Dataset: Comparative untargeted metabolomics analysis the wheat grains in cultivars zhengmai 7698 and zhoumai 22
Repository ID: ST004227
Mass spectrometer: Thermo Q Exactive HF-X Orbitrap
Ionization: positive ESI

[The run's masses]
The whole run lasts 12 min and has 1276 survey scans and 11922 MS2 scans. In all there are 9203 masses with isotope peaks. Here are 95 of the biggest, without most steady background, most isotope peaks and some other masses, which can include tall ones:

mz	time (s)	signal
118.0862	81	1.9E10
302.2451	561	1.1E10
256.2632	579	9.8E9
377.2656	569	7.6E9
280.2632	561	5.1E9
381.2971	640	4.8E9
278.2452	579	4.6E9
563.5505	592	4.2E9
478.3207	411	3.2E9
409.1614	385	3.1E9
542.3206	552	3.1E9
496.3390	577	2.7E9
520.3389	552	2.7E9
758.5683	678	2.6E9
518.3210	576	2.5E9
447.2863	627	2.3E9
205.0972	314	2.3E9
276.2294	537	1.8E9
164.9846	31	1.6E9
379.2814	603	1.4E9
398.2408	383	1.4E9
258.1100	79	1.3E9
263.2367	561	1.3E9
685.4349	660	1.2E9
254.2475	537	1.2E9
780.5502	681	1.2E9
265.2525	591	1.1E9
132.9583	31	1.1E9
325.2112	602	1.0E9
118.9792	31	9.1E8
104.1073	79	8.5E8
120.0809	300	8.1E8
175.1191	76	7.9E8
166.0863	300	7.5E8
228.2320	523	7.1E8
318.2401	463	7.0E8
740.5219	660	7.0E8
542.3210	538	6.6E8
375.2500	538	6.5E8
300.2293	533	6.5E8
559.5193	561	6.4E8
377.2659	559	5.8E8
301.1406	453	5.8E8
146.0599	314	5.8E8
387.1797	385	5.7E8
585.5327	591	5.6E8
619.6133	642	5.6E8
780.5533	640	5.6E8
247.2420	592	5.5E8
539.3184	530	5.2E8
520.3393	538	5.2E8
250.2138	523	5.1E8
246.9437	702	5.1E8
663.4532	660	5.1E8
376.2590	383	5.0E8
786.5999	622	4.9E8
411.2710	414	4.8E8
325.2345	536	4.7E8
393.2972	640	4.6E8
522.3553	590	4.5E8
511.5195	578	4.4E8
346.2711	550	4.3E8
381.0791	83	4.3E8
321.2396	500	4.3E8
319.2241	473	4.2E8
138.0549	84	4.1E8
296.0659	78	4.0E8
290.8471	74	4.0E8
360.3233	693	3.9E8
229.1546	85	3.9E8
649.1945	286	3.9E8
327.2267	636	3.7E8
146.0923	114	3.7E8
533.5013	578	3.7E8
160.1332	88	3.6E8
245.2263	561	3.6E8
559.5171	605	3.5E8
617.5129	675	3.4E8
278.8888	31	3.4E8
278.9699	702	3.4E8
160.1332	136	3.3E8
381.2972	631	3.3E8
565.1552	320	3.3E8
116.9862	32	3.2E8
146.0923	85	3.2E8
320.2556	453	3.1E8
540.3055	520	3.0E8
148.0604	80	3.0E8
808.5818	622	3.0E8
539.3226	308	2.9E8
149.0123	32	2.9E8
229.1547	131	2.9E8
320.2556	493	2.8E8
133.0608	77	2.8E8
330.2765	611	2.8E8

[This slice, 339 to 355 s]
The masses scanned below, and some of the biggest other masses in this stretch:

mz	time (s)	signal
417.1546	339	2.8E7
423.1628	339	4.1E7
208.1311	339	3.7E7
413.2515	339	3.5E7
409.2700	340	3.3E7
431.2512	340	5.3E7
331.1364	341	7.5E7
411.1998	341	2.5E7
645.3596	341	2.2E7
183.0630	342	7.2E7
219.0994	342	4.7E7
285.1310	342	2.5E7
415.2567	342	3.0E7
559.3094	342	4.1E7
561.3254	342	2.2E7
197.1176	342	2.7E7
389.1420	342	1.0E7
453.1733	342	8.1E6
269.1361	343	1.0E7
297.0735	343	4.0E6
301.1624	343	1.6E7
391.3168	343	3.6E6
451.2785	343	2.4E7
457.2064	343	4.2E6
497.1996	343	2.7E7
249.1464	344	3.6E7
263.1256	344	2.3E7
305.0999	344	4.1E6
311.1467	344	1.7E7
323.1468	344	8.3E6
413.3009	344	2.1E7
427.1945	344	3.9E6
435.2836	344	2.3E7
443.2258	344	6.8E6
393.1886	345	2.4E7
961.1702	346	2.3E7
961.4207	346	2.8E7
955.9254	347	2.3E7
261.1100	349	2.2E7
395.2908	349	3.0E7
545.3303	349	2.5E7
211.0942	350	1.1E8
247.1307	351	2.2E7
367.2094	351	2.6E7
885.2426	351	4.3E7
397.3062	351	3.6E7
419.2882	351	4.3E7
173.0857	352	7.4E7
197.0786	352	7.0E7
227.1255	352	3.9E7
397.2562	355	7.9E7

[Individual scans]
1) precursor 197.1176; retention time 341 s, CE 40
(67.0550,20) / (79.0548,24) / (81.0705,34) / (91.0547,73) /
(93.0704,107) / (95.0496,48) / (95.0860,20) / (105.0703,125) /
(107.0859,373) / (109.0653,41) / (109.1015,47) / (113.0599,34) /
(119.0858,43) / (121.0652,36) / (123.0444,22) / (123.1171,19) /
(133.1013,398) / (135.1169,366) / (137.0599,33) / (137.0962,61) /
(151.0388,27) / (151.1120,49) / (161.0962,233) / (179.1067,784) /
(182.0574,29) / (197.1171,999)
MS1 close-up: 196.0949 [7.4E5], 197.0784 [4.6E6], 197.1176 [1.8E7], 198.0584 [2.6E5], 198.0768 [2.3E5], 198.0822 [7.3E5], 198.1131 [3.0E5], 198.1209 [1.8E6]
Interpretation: [M+H]+ of Loliolide (C11H16O3); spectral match. CC1(C)CC(O)CC2(C)OC(=O)C=C12.
Peak assignments:
197.1171 = C11H17O3+ (precursor)
179.1067 = C11H15O2+ loss of H2O
161.0962 = C11H13O+ loss of 2 H2O
151.1120 = C10H15O+ loss of CH2O2
137.0962 = C9H13O+ loss of C2H4O2
137.0599 = C8H9O2+ loss of C3H8O
135.1169 = C10H15+ loss of CH2O3
133.1013 = C10H13+ loss of CH2O2 + H2O
123.1171 = C9H15+ loss of C2H2O3
123.0444 = C7H7O2+ loss of C4H10O
121.0652 = C8H9O+ loss of C3H8O2
119.0858 = C9H11+ loss of C2H6O3
113.0599 = C6H9O2+ loss of C5H8O
109.1015 = C8H13+ loss of C3H4O3
109.0653 = C7H9O+ loss of C4H8O2
107.0859 = C8H11+ loss of C3H6O3
105.0703 = C8H9+ loss of C3H8O3
95.0860 = C7H11+
95.0496 = C6H7O+
93.0704 = C7H9+
91.0547 = C7H7+
81.0705 = C6H9+
79.0548 = C6H7+

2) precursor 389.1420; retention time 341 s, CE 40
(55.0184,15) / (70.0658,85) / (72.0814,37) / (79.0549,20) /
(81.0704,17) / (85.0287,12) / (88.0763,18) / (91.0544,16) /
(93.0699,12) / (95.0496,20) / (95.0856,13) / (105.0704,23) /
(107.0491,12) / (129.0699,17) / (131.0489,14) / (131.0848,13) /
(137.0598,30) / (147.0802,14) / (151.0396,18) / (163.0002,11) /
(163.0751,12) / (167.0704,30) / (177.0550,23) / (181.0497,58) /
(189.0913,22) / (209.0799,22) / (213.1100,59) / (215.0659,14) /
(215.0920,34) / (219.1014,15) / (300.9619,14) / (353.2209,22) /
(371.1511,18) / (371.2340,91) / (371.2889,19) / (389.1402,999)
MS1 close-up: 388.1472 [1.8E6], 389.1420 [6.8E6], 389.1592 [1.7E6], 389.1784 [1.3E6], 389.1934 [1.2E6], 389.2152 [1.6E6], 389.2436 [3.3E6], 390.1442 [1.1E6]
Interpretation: Mass differences fit C6H8O6 to 213.1100. Small ions: 129.0699 C10H9+, 105.0704 C8H9+, 95.0856 C7H11+, 95.0496 C6H7O+, 93.0699 C7H9+, 91.0544 C7H7+, 88.0763 C4H10NO+, 85.0287 C4H5O2+, 81.0704 C6H9+, 79.0549 C6H7+, 72.0814 C4H10N+, 70.0658 C4H8N+, 55.0184 C3H3O+. Commonly read as 91.0544 (benzyl or tropylium), 70.0658 (proline immonium), though other structures fit. The spectrum may be mixed.

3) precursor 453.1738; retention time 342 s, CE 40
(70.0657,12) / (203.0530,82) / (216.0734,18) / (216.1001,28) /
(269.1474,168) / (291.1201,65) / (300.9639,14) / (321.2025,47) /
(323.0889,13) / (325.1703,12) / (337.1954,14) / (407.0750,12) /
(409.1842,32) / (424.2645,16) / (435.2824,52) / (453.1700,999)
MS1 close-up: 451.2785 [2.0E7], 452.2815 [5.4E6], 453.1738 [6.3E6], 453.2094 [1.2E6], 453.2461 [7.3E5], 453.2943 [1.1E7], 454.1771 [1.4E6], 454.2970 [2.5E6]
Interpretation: Ion formula probably C20H30NaO10+. A better scan would help confirm this. The spectrum may be mixed.

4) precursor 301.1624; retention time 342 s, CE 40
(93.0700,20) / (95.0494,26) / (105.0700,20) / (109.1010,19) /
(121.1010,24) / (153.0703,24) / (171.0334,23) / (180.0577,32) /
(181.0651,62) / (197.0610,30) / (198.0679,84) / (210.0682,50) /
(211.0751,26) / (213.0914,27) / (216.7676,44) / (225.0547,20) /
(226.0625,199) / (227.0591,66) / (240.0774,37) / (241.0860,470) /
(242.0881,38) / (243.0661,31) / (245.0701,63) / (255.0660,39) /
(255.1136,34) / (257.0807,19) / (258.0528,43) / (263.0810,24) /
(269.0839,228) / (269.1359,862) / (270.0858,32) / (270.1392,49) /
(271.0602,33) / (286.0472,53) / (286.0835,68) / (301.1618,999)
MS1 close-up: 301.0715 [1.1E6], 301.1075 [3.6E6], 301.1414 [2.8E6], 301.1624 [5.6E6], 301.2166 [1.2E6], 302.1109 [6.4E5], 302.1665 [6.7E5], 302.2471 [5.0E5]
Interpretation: Ion formula probably C13H26NaO6+. This ion alone may not settle the call. The spectrum may be mixed.

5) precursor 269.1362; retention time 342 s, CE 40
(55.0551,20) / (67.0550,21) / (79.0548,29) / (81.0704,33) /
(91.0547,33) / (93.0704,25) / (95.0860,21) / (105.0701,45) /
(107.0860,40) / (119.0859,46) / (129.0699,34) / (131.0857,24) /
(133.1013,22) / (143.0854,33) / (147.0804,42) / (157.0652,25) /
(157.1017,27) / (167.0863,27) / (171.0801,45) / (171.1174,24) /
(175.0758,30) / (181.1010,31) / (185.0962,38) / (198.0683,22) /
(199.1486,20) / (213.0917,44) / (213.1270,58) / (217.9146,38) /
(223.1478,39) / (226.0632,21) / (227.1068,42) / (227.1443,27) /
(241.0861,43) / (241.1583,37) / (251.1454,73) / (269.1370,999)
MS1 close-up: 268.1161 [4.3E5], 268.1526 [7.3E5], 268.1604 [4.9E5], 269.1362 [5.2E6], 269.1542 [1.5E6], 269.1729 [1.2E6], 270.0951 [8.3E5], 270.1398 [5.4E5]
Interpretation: Ion formula probably C12H22NaO5+. This ion alone may not settle the call.

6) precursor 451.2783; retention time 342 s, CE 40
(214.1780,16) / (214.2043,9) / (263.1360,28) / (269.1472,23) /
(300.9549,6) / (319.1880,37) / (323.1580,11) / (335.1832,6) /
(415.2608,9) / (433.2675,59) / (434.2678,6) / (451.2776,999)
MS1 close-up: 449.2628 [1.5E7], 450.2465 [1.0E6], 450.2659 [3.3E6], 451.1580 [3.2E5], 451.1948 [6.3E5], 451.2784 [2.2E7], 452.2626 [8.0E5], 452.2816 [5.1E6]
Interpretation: Tentative formulas, best first: C22H40N2NaO6+, score 0.14.

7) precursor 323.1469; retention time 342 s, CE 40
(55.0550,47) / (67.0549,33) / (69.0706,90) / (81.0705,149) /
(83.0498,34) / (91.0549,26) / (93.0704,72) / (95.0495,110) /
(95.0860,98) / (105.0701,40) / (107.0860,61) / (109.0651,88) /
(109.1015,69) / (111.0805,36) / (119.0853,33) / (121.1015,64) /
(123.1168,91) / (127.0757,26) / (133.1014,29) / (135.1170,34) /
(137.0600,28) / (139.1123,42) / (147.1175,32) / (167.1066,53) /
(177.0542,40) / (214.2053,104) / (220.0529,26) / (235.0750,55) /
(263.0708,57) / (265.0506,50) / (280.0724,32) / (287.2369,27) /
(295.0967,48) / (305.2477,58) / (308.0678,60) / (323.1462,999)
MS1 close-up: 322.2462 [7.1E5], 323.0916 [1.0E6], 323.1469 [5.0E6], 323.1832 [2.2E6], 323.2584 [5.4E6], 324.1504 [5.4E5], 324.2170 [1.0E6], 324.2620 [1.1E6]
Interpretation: Ion formula probably C15H24NaO6+. This ion alone may not settle the call. Estimated probability 0.62. The spectrum may be mixed.
Peak assignments:
323.1462 = C15H24NaO6+ (precursor)
177.0542 = C10H9O3+
167.1066 = C10H15O2+
147.1175 = C11H15+
139.1123 = C9H15O+
137.0600 = C8H9O2+
135.1170 = C10H15+
133.1014 = C10H13+
127.0757 = C7H11O2+
123.1168 = C9H15+
121.1015 = C9H13+
119.0853 = C9H11+
111.0805 = C7H11O+
109.1015 = C8H13+
109.0651 = C7H9O+
107.0860 = C8H11+
105.0701 = C8H9+
95.0860 = C7H11+
95.0495 = C6H7O+
93.0704 = C7H9+
91.0549 = C7H7+
83.0498 = C5H7O+
81.0705 = C6H9+
69.0706 = C5H9+
67.0549 = C5H7+
55.0550 = C4H7+

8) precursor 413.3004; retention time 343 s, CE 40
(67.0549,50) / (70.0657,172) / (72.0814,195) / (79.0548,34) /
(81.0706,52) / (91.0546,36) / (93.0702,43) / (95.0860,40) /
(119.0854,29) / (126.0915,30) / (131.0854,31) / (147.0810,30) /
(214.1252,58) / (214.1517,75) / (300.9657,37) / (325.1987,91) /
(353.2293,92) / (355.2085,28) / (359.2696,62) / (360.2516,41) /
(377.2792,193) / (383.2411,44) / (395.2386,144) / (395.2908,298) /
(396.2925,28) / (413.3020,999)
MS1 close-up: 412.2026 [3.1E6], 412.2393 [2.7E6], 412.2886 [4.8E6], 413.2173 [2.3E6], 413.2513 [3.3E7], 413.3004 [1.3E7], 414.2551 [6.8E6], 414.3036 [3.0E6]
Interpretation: Ion formula probably C22H41N2O5+. Estimated probability 0.54. The spectrum may be mixed.
Peak assignments:
413.3020 = C22H41N2O5+ (precursor)
395.2908 = C22H39N2O4+ loss of H2O
359.2696 = C22H35N2O2+ loss of 3 H2O
147.0810 = C10H11O+
131.0854 = C10H11+
126.0915 = C7H12NO+
119.0854 = C9H11+
95.0860 = C7H11+
93.0702 = C7H9+
91.0546 = C7H7+
81.0706 = C6H9+
79.0548 = C6H7+
72.0814 = C4H10N+
70.0657 = C4H8N+
67.0549 = C5H7+

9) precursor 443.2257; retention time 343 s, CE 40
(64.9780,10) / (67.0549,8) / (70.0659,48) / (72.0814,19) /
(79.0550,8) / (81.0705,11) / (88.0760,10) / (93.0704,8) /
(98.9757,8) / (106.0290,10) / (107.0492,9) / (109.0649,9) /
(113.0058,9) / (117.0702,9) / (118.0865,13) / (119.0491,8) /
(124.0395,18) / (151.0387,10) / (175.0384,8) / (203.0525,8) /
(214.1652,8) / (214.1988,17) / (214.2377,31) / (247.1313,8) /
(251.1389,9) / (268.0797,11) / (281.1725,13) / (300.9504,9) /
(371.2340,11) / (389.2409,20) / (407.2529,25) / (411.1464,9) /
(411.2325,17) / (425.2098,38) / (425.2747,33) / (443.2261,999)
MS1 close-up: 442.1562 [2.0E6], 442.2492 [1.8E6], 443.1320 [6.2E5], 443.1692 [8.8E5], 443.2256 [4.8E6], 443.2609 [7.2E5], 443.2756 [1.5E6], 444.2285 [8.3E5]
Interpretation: Mass differences fit C6H10O5 to 281.1725. Small ions: 124.0395 C6H6NO2+, 118.0865 C5H12NO2+, 117.0702 C9H9+, 109.0649 C7H9O+, 107.0492 C7H7O+, 93.0704 C7H9+, 88.0760 C4H10NO+, 81.0705 C6H9+, 79.0550 C6H7+, 72.0814 C4H10N+, 70.0659 C4H8N+, 67.0549 C5H7+. Commonly read as 70.0659 (proline immonium), though other structures fit.

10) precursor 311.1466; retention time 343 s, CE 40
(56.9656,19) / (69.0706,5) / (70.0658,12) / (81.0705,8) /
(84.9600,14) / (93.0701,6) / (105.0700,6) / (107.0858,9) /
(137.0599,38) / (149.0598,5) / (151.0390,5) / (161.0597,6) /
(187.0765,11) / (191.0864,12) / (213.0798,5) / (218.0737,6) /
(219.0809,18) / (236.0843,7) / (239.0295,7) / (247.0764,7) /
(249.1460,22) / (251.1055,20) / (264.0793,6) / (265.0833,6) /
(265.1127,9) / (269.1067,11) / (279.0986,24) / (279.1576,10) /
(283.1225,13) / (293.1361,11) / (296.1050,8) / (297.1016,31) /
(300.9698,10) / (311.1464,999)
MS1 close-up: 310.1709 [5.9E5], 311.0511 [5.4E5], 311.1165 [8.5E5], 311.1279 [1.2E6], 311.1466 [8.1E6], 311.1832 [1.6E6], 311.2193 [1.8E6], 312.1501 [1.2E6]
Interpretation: Mass differences fit H2O to 293.1361. Small ions: 107.0858 C8H11+, 105.0700 C8H9+, 93.0701 C7H9+, 81.0705 C6H9+, 70.0658 C4H8N+, 69.0706 C5H9+. Commonly read as 70.0658 (proline immonium), though other structures fit.

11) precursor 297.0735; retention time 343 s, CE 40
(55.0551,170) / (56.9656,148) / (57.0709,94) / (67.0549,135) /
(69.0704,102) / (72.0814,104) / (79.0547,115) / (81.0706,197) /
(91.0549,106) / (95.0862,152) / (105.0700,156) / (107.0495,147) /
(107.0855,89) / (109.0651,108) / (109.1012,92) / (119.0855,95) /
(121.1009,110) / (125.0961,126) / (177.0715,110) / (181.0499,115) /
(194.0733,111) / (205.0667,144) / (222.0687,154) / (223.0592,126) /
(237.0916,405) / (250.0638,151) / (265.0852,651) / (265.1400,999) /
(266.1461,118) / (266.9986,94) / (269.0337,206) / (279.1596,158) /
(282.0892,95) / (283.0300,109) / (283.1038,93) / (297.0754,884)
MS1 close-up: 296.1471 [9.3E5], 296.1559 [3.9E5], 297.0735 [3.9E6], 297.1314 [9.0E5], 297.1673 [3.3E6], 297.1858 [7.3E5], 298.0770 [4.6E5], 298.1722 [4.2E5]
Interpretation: Ion formula probably C15H14NaO5+. The spectrum may be mixed.

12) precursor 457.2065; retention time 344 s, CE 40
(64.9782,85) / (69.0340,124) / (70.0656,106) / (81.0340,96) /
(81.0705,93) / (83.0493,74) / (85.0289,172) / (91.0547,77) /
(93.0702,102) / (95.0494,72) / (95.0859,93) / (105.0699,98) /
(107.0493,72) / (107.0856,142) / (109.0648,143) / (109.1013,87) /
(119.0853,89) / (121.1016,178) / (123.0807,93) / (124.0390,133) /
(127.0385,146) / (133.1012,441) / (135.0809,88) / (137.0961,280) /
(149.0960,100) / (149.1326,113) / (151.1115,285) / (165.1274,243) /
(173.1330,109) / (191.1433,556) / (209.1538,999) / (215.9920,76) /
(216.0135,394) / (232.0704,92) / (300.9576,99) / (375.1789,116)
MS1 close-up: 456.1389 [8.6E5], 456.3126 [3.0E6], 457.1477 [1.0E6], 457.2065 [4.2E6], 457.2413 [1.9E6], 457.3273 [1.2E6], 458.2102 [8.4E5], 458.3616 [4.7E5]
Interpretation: Mass differences fit C12H20O10 to 133.1012. Small ions: 173.1330 C13H17+, 149.1326 C11H17+, 135.0809 C9H11O+, 133.1012 C10H13+, 123.0807 C8H11O+, 121.1016 C9H13+, 119.0853 C9H11+, 109.1013 C8H13+, 109.0648 C7H9O+, 107.0856 C8H11+, 107.0493 C7H7O+, 105.0699 C8H9+, 95.0859 C7H11+, 95.0494 C6H7O+, 93.0702 C7H9+, 91.0547 C7H7+, 85.0289 C4H5O2+, 83.0493 C5H7O+, 81.0705 C6H9+, 81.0340 C5H5O+, 70.0656 C4H8N+, 69.0340 C4H5O+. The spectrum may be mixed.

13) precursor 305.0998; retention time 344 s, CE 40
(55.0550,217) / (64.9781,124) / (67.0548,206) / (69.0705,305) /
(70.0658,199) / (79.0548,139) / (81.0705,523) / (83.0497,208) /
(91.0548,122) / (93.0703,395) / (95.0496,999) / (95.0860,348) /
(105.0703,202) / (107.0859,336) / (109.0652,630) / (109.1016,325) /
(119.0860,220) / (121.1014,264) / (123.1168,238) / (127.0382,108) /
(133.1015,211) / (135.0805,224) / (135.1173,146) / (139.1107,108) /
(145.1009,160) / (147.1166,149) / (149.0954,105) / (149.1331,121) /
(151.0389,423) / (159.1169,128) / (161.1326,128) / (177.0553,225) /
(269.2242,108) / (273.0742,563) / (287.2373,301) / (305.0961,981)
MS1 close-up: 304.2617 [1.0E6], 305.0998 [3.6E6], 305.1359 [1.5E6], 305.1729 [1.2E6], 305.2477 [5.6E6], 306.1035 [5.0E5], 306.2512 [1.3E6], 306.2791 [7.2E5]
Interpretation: Mass differences fit CH4O to 273.0742. Small ions: 149.1331 C11H17+, 147.1166 C11H15+, 135.1173 C10H15+, 135.0805 C9H11O+, 133.1015 C10H13+, 123.1168 C9H15+, 121.1014 C9H13+, 119.0860 C9H11+, 109.1016 C8H13+, 109.0652 C7H9O+, 107.0859 C8H11+, 105.0703 C8H9+, 95.0860 C7H11+, 95.0496 C6H7O+, 93.0703 C7H9+, 91.0548 C7H7+, 83.0497 C5H7O+, 81.0705 C6H9+, 79.0548 C6H7+, 70.0658 C4H8N+, 69.0705 C5H9+, 67.0548 C5H7+, 55.0550 C4H7+. Commonly read as 70.0658 (proline immonium), though other structures fit. The spectrum may be mixed.

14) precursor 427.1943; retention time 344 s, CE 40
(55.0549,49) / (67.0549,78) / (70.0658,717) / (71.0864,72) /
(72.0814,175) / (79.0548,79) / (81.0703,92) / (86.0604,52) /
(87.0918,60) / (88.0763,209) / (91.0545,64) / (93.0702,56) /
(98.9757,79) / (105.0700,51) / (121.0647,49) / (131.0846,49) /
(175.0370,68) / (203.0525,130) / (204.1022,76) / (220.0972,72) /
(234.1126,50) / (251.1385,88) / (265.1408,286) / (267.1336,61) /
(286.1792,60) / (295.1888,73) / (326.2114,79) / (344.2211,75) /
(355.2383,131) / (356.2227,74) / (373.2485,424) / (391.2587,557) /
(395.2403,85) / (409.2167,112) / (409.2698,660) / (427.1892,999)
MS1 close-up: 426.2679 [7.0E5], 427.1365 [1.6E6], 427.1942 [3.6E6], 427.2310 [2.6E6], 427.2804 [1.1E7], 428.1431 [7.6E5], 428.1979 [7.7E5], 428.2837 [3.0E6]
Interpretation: Small ions: 105.0700 C8H9+, 93.0702 C7H9+, 91.0545 C7H7+, 88.0763 C4H10NO+, 87.0918 C4H11N2+, 86.0604 C4H8NO+, 81.0703 C6H9+, 79.0548 C6H7+, 72.0814 C4H10N+, 70.0658 C4H8N+, 67.0549 C5H7+, 55.0549 C4H7+. Commonly read as 70.0658 (proline immonium), though other structures fit. The spectrum may be mixed.

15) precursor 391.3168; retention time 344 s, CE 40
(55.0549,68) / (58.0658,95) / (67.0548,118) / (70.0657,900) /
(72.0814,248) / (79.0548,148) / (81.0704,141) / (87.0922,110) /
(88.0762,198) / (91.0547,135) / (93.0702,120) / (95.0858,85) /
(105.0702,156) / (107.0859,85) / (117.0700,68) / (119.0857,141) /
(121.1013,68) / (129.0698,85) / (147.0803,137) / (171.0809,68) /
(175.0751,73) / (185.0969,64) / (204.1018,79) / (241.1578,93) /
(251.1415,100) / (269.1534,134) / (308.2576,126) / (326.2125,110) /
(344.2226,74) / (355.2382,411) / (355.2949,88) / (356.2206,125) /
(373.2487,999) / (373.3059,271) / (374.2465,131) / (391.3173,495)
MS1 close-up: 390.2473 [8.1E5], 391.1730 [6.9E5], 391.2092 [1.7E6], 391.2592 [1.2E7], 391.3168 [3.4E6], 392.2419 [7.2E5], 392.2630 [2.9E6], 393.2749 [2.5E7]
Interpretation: Small ions: 129.0698 C10H9+, 121.1013 C9H13+, 119.0857 C9H11+, 117.0700 C9H9+, 107.0859 C8H11+, 105.0702 C8H9+, 95.0858 C7H11+, 93.0702 C7H9+, 91.0547 C7H7+, 88.0762 C4H10NO+, 87.0922 C4H11N2+, 81.0704 C6H9+, 79.0548 C6H7+, 72.0814 C4H10N+, 70.0657 C4H8N+, 67.0548 C5H7+, 58.0658 C3H8N+, 55.0549 C4H7+. Commonly read as 70.0657 (proline immonium), though other structures fit. The spectrum may be mixed.

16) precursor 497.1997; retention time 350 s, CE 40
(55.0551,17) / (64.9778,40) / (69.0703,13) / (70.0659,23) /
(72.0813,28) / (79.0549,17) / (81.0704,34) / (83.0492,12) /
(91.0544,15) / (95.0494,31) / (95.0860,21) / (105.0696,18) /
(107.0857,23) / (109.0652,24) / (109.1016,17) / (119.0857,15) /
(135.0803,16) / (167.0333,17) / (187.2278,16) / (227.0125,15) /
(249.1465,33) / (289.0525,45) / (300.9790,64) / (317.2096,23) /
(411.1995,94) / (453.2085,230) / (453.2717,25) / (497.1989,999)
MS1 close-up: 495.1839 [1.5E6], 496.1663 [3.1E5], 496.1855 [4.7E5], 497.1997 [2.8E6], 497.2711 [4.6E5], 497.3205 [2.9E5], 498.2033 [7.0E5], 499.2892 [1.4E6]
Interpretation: Mass differences fit C3H2O3 to 411.1995. Small ions: 119.0857 C9H11+, 109.1016 C8H13+, 109.0652 C7H9O+, 107.0857 C8H11+, 105.0696 C8H9+, 95.0860 C7H11+, 95.0494 C6H7O+, 91.0544 C7H7+, 83.0492 C5H7O+, 81.0704 C6H9+, 79.0549 C6H7+, 72.0813 C4H10N+, 70.0659 C4H8N+, 69.0703 C5H9+.

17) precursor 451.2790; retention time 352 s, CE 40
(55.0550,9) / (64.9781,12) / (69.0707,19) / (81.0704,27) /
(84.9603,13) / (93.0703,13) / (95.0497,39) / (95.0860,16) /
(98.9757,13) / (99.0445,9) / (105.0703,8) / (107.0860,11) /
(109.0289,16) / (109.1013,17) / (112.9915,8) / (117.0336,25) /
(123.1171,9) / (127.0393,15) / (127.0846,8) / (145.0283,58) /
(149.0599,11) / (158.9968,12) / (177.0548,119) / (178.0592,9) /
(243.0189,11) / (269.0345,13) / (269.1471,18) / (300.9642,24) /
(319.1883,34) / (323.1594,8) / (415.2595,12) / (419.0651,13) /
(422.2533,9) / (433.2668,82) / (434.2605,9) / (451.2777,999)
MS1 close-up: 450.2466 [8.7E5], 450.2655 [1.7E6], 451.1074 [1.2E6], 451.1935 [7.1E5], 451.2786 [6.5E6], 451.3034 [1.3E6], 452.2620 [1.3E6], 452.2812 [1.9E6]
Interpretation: Small ions: 127.0393 C6H7O3+, 123.1171 C9H15+, 109.1013 C8H13+, 109.0289 C6H5O2+, 107.0860 C8H11+, 105.0703 C8H9+, 99.0445 C5H7O2+, 95.0860 C7H11+, 95.0497 C6H7O+, 93.0703 C7H9+, 81.0704 C6H9+, 69.0707 C5H9+, 55.0550 C4H7+.

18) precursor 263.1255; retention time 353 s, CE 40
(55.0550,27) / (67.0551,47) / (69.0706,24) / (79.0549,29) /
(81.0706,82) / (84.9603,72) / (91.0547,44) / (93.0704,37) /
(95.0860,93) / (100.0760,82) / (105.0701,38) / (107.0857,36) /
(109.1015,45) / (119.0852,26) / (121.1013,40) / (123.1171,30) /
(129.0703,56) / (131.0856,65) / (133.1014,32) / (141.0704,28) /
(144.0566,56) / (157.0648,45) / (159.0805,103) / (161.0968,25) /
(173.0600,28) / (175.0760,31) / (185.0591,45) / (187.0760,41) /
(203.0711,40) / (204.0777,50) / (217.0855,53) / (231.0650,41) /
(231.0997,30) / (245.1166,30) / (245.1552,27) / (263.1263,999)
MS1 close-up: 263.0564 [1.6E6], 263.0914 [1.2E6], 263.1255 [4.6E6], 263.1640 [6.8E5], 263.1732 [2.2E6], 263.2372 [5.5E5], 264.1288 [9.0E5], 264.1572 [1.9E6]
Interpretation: Ion formula probably C13H20NaO4+. This ion alone may not settle the call. Estimated probability 0.89. The spectrum may be mixed.
Peak assignments:
263.1263 = C13H20NaO4+ (precursor)
231.0997 = C12H16NaO3+ loss of CH4O
175.0760 = C11H11O2+
161.0968 = C11H13O+
159.0805 = C11H11O+
157.0648 = C11H9O+
144.0566 = C10H8O+•
141.0704 = C11H9+
133.1014 = C10H13+
131.0856 = C10H11+
129.0703 = C10H9+
123.1171 = C9H15+
121.1013 = C9H13+
119.0852 = C9H11+
109.1015 = C8H13+
107.0857 = C8H11+
105.0701 = C8H9+
95.0860 = C7H11+
93.0704 = C7H9+
91.0547 = C7H7+
81.0706 = C6H9+
79.0549 = C6H7+
69.0706 = C5H9+
67.0551 = C5H7+
55.0550 = C4H7+

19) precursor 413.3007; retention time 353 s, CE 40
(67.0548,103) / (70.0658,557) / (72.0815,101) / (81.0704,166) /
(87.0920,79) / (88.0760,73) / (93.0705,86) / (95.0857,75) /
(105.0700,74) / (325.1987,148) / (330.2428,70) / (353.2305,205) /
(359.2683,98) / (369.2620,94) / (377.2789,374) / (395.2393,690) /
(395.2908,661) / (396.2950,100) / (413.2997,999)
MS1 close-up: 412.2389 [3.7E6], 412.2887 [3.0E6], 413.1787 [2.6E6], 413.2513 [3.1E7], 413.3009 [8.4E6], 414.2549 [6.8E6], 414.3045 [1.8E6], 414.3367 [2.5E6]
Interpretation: Ion formula probably C22H41N2O5+. Estimated probability 0.54. The spectrum may be mixed.
Peak assignments:
413.2997 = C22H41N2O5+ (precursor)
395.2908 = C22H39N2O4+ loss of H2O
330.2428 = C21H32NO2+
105.0700 = C8H9+
95.0857 = C7H11+
93.0705 = C7H9+
88.0760 = C4H10NO+
87.0920 = C4H11N2+
81.0704 = C6H9+
72.0815 = C4H10N+
70.0658 = C4H8N+
67.0548 = C5H7+

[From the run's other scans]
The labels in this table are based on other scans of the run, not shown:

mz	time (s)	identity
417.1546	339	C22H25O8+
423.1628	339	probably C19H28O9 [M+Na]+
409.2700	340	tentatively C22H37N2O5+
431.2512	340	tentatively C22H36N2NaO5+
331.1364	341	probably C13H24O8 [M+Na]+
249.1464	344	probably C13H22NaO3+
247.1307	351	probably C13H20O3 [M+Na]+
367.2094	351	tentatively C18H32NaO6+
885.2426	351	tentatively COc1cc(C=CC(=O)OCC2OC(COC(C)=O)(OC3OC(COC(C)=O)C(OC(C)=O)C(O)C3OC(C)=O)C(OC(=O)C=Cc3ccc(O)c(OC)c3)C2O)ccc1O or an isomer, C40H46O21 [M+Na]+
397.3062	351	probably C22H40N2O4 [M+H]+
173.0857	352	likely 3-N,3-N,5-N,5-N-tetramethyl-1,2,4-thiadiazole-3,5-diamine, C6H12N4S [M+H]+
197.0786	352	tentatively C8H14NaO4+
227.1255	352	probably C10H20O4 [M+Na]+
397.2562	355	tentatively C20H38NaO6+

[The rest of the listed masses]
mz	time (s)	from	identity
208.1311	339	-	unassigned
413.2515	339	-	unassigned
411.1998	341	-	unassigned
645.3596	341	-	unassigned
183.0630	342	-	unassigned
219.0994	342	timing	probably [M+Na]+ of the molecule that gives 197.1176 (putatively Loliolide)
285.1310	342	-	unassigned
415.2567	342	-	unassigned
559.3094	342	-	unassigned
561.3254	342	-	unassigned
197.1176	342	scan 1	putatively Loliolide, C11H16O3 [M+H]+
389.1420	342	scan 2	unassigned
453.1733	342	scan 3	tentatively C20H30NaO10+ (the spectrum may be mixed)
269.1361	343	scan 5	tentatively C12H22NaO5+
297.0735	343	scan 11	tentatively C15H14NaO5+ (the spectrum may be mixed)
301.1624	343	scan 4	tentatively C13H26NaO6+ (the spectrum may be mixed)
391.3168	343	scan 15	unassigned
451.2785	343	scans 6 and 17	unassigned
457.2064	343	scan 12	unassigned
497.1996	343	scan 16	unassigned
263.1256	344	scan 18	tentatively C13H20NaO4+ (the spectrum may be mixed)
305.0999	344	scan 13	unassigned
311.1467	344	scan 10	unassigned
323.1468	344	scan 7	tentatively C15H24NaO6+ (the spectrum may be mixed)
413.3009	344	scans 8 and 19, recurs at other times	tentatively C22H41N2O5+ (the spectrum may be mixed) (perhaps background, or a peak's tail)
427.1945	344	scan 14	unassigned
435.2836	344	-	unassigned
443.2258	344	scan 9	unassigned
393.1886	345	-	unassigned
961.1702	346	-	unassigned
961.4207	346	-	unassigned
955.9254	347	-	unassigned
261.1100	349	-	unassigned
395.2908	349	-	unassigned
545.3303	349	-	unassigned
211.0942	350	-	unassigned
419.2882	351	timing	probably [M+Na]+ of the molecule that gives 397.3062 (C22H40N2O4)

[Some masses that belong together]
- At 342 s, 2 masses probably come from one molecule, putatively Loliolide (C11H16O3): 197.1176 [M+H]+ and 219.0994 [M+Na]+.
- At 351 s, 2 masses probably come from one molecule, C22H40N2O4: 397.3062 [M+H]+ and 419.2882 [M+Na]+.